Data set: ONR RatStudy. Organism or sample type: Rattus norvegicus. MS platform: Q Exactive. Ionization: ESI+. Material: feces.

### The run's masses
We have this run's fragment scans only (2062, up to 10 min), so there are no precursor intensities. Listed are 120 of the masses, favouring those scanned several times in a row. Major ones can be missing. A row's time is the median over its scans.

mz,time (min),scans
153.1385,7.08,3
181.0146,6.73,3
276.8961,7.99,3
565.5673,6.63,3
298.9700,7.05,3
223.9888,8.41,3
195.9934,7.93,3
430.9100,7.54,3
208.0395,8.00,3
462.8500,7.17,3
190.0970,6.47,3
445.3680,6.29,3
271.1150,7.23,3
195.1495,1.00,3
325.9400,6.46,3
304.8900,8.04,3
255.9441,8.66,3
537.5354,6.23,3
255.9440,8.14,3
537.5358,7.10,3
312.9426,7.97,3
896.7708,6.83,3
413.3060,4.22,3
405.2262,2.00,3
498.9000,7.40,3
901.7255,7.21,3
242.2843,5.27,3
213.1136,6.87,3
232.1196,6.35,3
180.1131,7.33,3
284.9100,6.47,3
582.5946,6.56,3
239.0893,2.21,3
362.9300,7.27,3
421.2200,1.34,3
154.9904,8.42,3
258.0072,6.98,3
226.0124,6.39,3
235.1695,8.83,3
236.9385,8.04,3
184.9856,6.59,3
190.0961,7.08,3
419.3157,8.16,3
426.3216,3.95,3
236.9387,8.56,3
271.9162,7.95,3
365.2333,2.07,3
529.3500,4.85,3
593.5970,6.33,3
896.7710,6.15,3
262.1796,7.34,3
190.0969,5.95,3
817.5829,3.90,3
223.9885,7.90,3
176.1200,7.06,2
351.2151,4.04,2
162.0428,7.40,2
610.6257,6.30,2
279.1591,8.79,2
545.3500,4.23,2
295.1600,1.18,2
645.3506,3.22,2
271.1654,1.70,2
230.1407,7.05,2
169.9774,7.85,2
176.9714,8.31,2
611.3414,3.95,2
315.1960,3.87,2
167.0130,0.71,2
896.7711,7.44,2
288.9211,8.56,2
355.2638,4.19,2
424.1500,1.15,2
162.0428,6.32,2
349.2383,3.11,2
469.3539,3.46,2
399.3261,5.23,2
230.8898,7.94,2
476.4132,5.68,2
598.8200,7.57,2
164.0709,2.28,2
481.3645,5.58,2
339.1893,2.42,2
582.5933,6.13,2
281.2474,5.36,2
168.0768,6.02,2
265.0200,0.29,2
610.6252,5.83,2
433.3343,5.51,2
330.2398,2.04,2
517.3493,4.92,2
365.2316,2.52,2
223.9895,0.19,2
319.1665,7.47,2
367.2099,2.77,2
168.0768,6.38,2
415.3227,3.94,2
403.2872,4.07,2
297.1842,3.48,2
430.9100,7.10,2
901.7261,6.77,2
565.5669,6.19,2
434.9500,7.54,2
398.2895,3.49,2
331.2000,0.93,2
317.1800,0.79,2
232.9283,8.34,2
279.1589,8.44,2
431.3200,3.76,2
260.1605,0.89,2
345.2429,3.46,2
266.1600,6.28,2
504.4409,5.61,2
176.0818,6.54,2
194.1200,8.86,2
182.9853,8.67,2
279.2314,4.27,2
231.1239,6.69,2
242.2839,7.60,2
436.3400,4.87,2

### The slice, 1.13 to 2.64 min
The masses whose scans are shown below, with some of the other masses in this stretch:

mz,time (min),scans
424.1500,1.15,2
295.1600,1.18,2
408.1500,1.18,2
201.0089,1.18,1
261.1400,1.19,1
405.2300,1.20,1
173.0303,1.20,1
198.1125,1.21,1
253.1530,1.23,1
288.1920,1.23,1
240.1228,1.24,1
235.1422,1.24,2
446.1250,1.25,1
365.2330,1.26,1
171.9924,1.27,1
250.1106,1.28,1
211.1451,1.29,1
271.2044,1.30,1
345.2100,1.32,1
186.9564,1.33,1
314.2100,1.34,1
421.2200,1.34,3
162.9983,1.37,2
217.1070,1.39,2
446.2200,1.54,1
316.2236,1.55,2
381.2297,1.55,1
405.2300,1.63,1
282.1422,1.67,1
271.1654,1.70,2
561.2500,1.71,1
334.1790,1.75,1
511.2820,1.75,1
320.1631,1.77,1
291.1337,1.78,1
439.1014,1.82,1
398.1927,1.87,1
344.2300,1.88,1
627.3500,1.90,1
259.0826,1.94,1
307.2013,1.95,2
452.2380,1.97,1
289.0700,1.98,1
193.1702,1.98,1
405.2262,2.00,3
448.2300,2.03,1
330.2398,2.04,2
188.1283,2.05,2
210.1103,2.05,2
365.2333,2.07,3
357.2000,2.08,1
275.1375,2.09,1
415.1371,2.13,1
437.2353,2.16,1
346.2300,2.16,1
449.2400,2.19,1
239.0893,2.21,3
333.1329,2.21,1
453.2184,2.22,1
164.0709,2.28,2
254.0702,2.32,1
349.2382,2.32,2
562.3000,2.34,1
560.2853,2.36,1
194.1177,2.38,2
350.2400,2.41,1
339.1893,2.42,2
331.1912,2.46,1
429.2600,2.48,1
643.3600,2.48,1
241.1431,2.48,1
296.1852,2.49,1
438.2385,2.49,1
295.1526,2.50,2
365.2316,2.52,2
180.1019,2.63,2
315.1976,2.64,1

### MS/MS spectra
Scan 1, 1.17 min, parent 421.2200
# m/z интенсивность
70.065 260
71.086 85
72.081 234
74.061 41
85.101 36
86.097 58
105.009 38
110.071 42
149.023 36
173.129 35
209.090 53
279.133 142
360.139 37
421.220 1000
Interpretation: Fragments with one fitting formula: 110.071 C5H8N3+, 86.097 C5H12N+, 72.081 C4H10N+, 71.086 C5H11+, 70.065 C4H8N+. Commonly read as 110.071 (histidine immonium), 86.097 (leucine or isoleucine immonium), 70.065 (proline immonium), though other structures fit. Formula candidates: C19H29N6O5+, score 0.10.

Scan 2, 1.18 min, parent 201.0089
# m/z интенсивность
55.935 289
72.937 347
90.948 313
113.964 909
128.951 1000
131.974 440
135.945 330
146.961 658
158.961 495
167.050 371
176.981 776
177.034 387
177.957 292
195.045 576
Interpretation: Likely inorganic or metal-containing ion. Confidence 0.80.

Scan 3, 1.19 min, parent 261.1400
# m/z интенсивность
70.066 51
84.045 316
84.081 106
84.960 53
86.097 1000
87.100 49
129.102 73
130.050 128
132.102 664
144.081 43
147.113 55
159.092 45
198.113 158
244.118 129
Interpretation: Fragments with one fitting formula: 147.113 C6H15N2O2+, 86.097 C5H12N+, 84.081 C5H10N+, 84.045 C4H6NO+, 70.066 C4H8N+. Commonly read as 86.097 (leucine or isoleucine immonium), 84.045 (glutamate or glutamine fragment), though other structures fit.

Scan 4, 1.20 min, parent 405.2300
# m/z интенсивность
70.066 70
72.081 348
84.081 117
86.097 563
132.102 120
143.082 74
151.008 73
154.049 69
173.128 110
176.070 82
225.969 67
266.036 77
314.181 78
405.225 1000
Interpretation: Fragments with one fitting formula: 132.102 C6H14NO2+, 86.097 C5H12N+, 84.081 C5H10N+, 72.081 C4H10N+, 70.066 C4H8N+. Commonly read as 86.097 (leucine or isoleucine immonium), 84.081 (lysine or pipecolate immonium), though other structures fit.

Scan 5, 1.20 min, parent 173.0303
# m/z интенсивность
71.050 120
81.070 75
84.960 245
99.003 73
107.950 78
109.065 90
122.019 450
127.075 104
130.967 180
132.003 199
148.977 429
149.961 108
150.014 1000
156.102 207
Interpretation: No annotation.

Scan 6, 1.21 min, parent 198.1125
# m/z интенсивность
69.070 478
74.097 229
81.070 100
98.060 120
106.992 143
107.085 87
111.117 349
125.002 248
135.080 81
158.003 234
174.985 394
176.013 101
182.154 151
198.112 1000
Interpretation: Precursor loses C5H7NO3 to 69.070. Tentative composition C10H16NO3+. Confidence 0.78.

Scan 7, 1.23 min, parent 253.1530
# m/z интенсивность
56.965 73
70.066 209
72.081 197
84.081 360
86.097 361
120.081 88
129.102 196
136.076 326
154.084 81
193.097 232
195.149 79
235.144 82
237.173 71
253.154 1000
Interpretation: Fragment formulas: 136.076 C8H10NO+, 86.097 C5H12N+, 84.081 C5H10N+, 70.066 C4H8N+. Tentative composition C11H22N2NaO3+. Confidence 0.50.

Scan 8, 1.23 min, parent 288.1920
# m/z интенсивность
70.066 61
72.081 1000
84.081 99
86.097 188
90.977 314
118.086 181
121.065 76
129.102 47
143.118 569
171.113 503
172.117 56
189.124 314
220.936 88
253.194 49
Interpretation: Fragment formulas: 171.113 C8H15N2O2+, 143.118 C7H15N2O+, 72.081 C4H10N+. [M+H]+ of C13H25N3O4; a weak lead is Val-Ala-Val, CC(NC(=O)C(N)C(C)C)C(=O)NC(C(=O)O)C(C)C or something close to it. Confidence 0.50. Class: Polypeptides.

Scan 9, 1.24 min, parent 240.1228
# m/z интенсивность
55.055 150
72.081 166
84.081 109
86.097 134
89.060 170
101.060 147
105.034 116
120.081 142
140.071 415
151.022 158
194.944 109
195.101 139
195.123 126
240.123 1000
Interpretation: Precursor loses CH3NO to 195.101. Tentative composition C12H18NO4+. Confidence 0.54.

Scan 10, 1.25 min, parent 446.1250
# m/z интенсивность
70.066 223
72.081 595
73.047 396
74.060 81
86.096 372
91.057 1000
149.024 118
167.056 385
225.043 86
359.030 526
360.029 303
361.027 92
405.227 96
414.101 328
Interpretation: Precursor loses CH4O to 414.101. Fragments with one fitting formula: 86.096 C5H12N+, 74.060 C3H8NO+, 72.081 C4H10N+, 70.066 C4H8N+. Commonly read as 86.096 (leucine or isoleucine immonium), 70.066 (proline immonium), though other structures fit.

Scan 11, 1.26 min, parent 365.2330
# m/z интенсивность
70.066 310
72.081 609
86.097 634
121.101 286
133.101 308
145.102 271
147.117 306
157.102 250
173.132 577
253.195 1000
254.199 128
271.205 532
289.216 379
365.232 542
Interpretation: Fragments with one fitting formula: 173.132 C13H17+, 133.101 C10H13+, 86.097 C5H12N+, 72.081 C4H10N+, 70.066 C4H8N+. Commonly read as 86.097 (leucine or isoleucine immonium), 70.066 (proline immonium), though other structures fit. Formula candidates: C22H29N4O+, score 0.36.

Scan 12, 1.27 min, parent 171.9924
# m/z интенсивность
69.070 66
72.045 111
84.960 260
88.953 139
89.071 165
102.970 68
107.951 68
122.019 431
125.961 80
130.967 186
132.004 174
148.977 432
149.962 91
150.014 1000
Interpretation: Likely inorganic or metal-containing ion. Confidence 0.80.

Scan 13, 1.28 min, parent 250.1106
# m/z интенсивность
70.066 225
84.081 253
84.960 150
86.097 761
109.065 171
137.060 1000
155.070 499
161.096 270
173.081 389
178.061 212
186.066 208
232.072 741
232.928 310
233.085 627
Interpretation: Precursor loses NH3 to 233.085. Tentative composition C10H20NO4S+. Confidence 0.87.

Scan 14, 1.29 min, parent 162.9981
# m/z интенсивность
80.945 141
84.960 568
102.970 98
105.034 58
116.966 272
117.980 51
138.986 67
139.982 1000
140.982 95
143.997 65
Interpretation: Likely inorganic or metal-containing ion. This scan alone may not settle the call. Confidence 0.78.

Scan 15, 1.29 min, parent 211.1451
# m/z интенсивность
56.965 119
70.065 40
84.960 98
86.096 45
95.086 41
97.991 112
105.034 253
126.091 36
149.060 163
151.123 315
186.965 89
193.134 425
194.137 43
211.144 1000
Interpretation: Precursor loses H2O to 193.134, C2H4O2 to 151.123. Assigned ions: 193.134 C11H17N2O+, 151.123 C9H15N2+. Tentative composition C11H19N2O2+. Confidence 0.54.

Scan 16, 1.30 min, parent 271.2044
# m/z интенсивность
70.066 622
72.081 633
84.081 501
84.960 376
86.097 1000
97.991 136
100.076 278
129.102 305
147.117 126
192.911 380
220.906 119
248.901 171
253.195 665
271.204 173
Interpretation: Precursor loses H2O to 253.195. Fragments with one fitting formula: 147.117 C11H15+, 70.066 C4H8N+. Commonly read as 70.066 (proline immonium), though other structures fit.

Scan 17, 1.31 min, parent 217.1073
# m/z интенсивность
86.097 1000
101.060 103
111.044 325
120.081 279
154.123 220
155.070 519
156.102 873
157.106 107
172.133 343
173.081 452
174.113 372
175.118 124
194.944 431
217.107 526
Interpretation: Fragments with one fitting formula: 154.123 C9H16NO+, 120.081 C8H10N+, 86.097 C5H12N+. Commonly read as 120.081 (phenylalanine immonium), 86.097 (leucine or isoleucine immonium), though other structures fit.

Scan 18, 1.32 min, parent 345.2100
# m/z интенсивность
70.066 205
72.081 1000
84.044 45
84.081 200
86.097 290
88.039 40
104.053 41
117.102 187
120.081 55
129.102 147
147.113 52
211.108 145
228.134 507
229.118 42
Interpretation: Fragments with one fitting formula: 117.102 C5H13N2O+, 86.097 C5H12N+, 84.081 C5H10N+, 72.081 C4H10N+, 70.066 C4H8N+. Commonly read as 86.097 (leucine or isoleucine immonium), 84.081 (lysine or pipecolate immonium), 70.066 (proline immonium), though other structures fit.

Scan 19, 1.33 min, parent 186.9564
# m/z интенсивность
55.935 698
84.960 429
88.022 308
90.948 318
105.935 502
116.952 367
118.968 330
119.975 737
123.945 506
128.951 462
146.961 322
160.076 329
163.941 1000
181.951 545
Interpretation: Likely inorganic or metal-containing ion. Confidence 0.80.

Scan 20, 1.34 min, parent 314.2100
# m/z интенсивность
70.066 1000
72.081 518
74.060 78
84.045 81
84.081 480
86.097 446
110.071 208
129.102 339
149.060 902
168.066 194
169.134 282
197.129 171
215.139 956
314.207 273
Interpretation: Ion C15H28N3O4+, likely [M+H]+ of C15H27N3O4; structure open. Confidence 0.75.

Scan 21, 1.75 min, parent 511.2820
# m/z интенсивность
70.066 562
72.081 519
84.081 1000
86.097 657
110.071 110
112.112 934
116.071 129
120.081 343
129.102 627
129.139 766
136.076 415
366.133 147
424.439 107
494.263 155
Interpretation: Fragments with one fitting formula: 129.139 C7H17N2+, 112.112 C7H14N+, 86.097 C5H12N+, 84.081 C5H10N+, 70.066 C4H8N+. Commonly read as 86.097 (leucine or isoleucine immonium), 84.081 (lysine or pipecolate immonium), 70.066 (proline immonium), though other structures fit.

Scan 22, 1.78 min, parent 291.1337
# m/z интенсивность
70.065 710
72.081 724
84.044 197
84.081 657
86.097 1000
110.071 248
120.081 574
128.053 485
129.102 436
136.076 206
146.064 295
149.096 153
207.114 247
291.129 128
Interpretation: Tentative composition C15H19N2O4+. Confidence 0.79.

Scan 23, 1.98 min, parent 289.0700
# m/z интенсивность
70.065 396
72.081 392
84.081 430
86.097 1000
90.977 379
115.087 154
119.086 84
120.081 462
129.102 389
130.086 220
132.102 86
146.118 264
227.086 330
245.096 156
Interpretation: Fragments with one fitting formula: 130.086 C6H12NO2+, 86.097 C5H12N+, 84.081 C5H10N+, 72.081 C4H10N+, 70.065 C4H8N+. Commonly read as 86.097 (leucine or isoleucine immonium), 84.081 (lysine or pipecolate immonium), 70.065 (proline immonium), though other structures fit.

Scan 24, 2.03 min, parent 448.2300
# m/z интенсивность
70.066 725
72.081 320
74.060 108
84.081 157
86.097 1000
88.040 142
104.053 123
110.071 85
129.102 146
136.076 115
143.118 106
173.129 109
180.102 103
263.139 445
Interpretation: Fragments with one fitting formula: 129.102 C6H13N2O+, 86.097 C5H12N+, 84.081 C5H10N+, 72.081 C4H10N+, 70.066 C4H8N+. Commonly read as 86.097 (leucine or isoleucine immonium), 84.081 (lysine or pipecolate immonium), 70.066 (proline immonium), though other structures fit.

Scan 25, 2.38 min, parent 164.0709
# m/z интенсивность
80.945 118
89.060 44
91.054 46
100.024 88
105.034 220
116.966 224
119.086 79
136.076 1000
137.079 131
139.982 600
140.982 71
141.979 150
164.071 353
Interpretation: Precursor loses CO to 136.076. Ion formula C9H10NO2+; adduct and structure open.

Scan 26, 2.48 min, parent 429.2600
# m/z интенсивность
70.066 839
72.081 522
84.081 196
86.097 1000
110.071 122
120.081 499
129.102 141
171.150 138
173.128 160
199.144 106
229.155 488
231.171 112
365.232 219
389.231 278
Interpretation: Fragments with one fitting formula: 120.081 C8H10N+, 86.097 C5H12N+, 84.081 C5H10N+, 72.081 C4H10N+, 70.066 C4H8N+. Commonly read as 120.081 (phenylalanine immonium), 86.097 (leucine or isoleucine immonium), 84.081 (lysine or pipecolate immonium), though other structures fit. Formula candidates: C21H37N2O7+, score 0.26.

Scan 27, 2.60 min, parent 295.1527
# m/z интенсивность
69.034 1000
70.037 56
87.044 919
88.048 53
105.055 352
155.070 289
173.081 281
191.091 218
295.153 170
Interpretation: Tentative composition C16H23O5+. This scan alone may not settle the call. Confidence 0.68.

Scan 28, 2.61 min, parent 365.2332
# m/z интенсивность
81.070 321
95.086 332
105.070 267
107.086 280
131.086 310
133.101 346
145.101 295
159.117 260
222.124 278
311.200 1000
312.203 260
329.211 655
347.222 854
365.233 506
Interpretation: Precursor loses H2O to 347.222, 2 H2O to 329.211. Fragments with one fitting formula: 145.101 C11H13+, 133.101 C10H13+, 131.086 C10H11+, 95.086 C7H11+, 81.070 C6H9+.

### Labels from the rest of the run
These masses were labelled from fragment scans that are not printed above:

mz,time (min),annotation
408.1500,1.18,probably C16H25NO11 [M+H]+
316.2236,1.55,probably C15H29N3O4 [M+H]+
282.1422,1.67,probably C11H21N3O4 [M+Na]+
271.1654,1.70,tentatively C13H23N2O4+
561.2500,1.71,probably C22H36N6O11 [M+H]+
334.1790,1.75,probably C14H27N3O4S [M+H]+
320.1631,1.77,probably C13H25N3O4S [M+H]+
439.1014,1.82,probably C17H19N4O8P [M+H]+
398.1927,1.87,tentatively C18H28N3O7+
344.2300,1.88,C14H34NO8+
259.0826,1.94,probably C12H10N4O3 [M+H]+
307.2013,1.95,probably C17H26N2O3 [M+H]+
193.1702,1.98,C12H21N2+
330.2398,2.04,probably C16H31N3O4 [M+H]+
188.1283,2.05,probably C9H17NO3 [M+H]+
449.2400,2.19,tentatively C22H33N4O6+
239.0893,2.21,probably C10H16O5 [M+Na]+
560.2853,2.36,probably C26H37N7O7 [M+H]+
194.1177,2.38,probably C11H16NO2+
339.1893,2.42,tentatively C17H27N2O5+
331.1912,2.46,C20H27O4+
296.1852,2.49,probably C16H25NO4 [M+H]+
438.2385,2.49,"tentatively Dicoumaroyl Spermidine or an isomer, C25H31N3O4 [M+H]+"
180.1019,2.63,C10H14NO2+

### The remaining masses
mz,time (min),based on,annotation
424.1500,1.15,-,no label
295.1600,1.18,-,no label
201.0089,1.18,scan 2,probably an inorganic or metal-containing ion
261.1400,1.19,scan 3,no label
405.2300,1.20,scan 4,no label
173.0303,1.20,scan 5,no label
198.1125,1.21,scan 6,tentatively C10H16NO3+
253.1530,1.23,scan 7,tentatively C11H22N2NaO3+
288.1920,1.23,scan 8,"tentatively Val-Ala-Val or an isomer, C13H25N3O4 [M+H]+"
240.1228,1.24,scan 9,tentatively C12H18NO4+
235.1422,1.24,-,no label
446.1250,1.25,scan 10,no label
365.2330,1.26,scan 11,no label
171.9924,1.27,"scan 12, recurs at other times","probably an inorganic or metal-containing ion (perhaps background, or a peak's tail)"
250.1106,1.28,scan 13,tentatively C10H20NO4S+
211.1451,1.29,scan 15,tentatively C11H19N2O2+
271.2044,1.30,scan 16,no label
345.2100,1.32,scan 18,no label
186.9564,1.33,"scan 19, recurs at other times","probably an inorganic or metal-containing ion (perhaps background, or a peak's tail)"
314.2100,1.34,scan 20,probably C15H27N3O4 [M+H]+
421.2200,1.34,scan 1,no label
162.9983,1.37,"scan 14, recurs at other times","probably an inorganic or metal-containing ion (perhaps background, or a peak's tail)"
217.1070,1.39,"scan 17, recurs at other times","no label (perhaps background, or a peak's tail)"
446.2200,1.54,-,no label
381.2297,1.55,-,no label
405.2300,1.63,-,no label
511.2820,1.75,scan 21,no label
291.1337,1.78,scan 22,tentatively C15H19N2O4+
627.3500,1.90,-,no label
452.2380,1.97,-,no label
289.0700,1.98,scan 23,no label
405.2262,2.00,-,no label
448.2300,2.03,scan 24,no label
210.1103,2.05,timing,probably [M+Na]+ of the molecule that gives 188.1283 (C9H17NO3)
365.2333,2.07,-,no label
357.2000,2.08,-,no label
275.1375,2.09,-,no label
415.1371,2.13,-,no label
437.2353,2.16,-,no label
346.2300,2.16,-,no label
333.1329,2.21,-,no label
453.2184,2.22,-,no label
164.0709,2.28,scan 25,probably C9H10NO2+
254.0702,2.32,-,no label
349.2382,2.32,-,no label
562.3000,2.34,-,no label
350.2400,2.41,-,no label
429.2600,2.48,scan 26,no label
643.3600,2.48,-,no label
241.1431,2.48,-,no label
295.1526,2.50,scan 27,tentatively C16H23O5+
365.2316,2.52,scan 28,no label
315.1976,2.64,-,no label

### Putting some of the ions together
- At 2.05 min, 2 masses probably come from one molecule, C9H17NO3: 188.1283 [M+H]+ and 210.1103 [M+Na]+.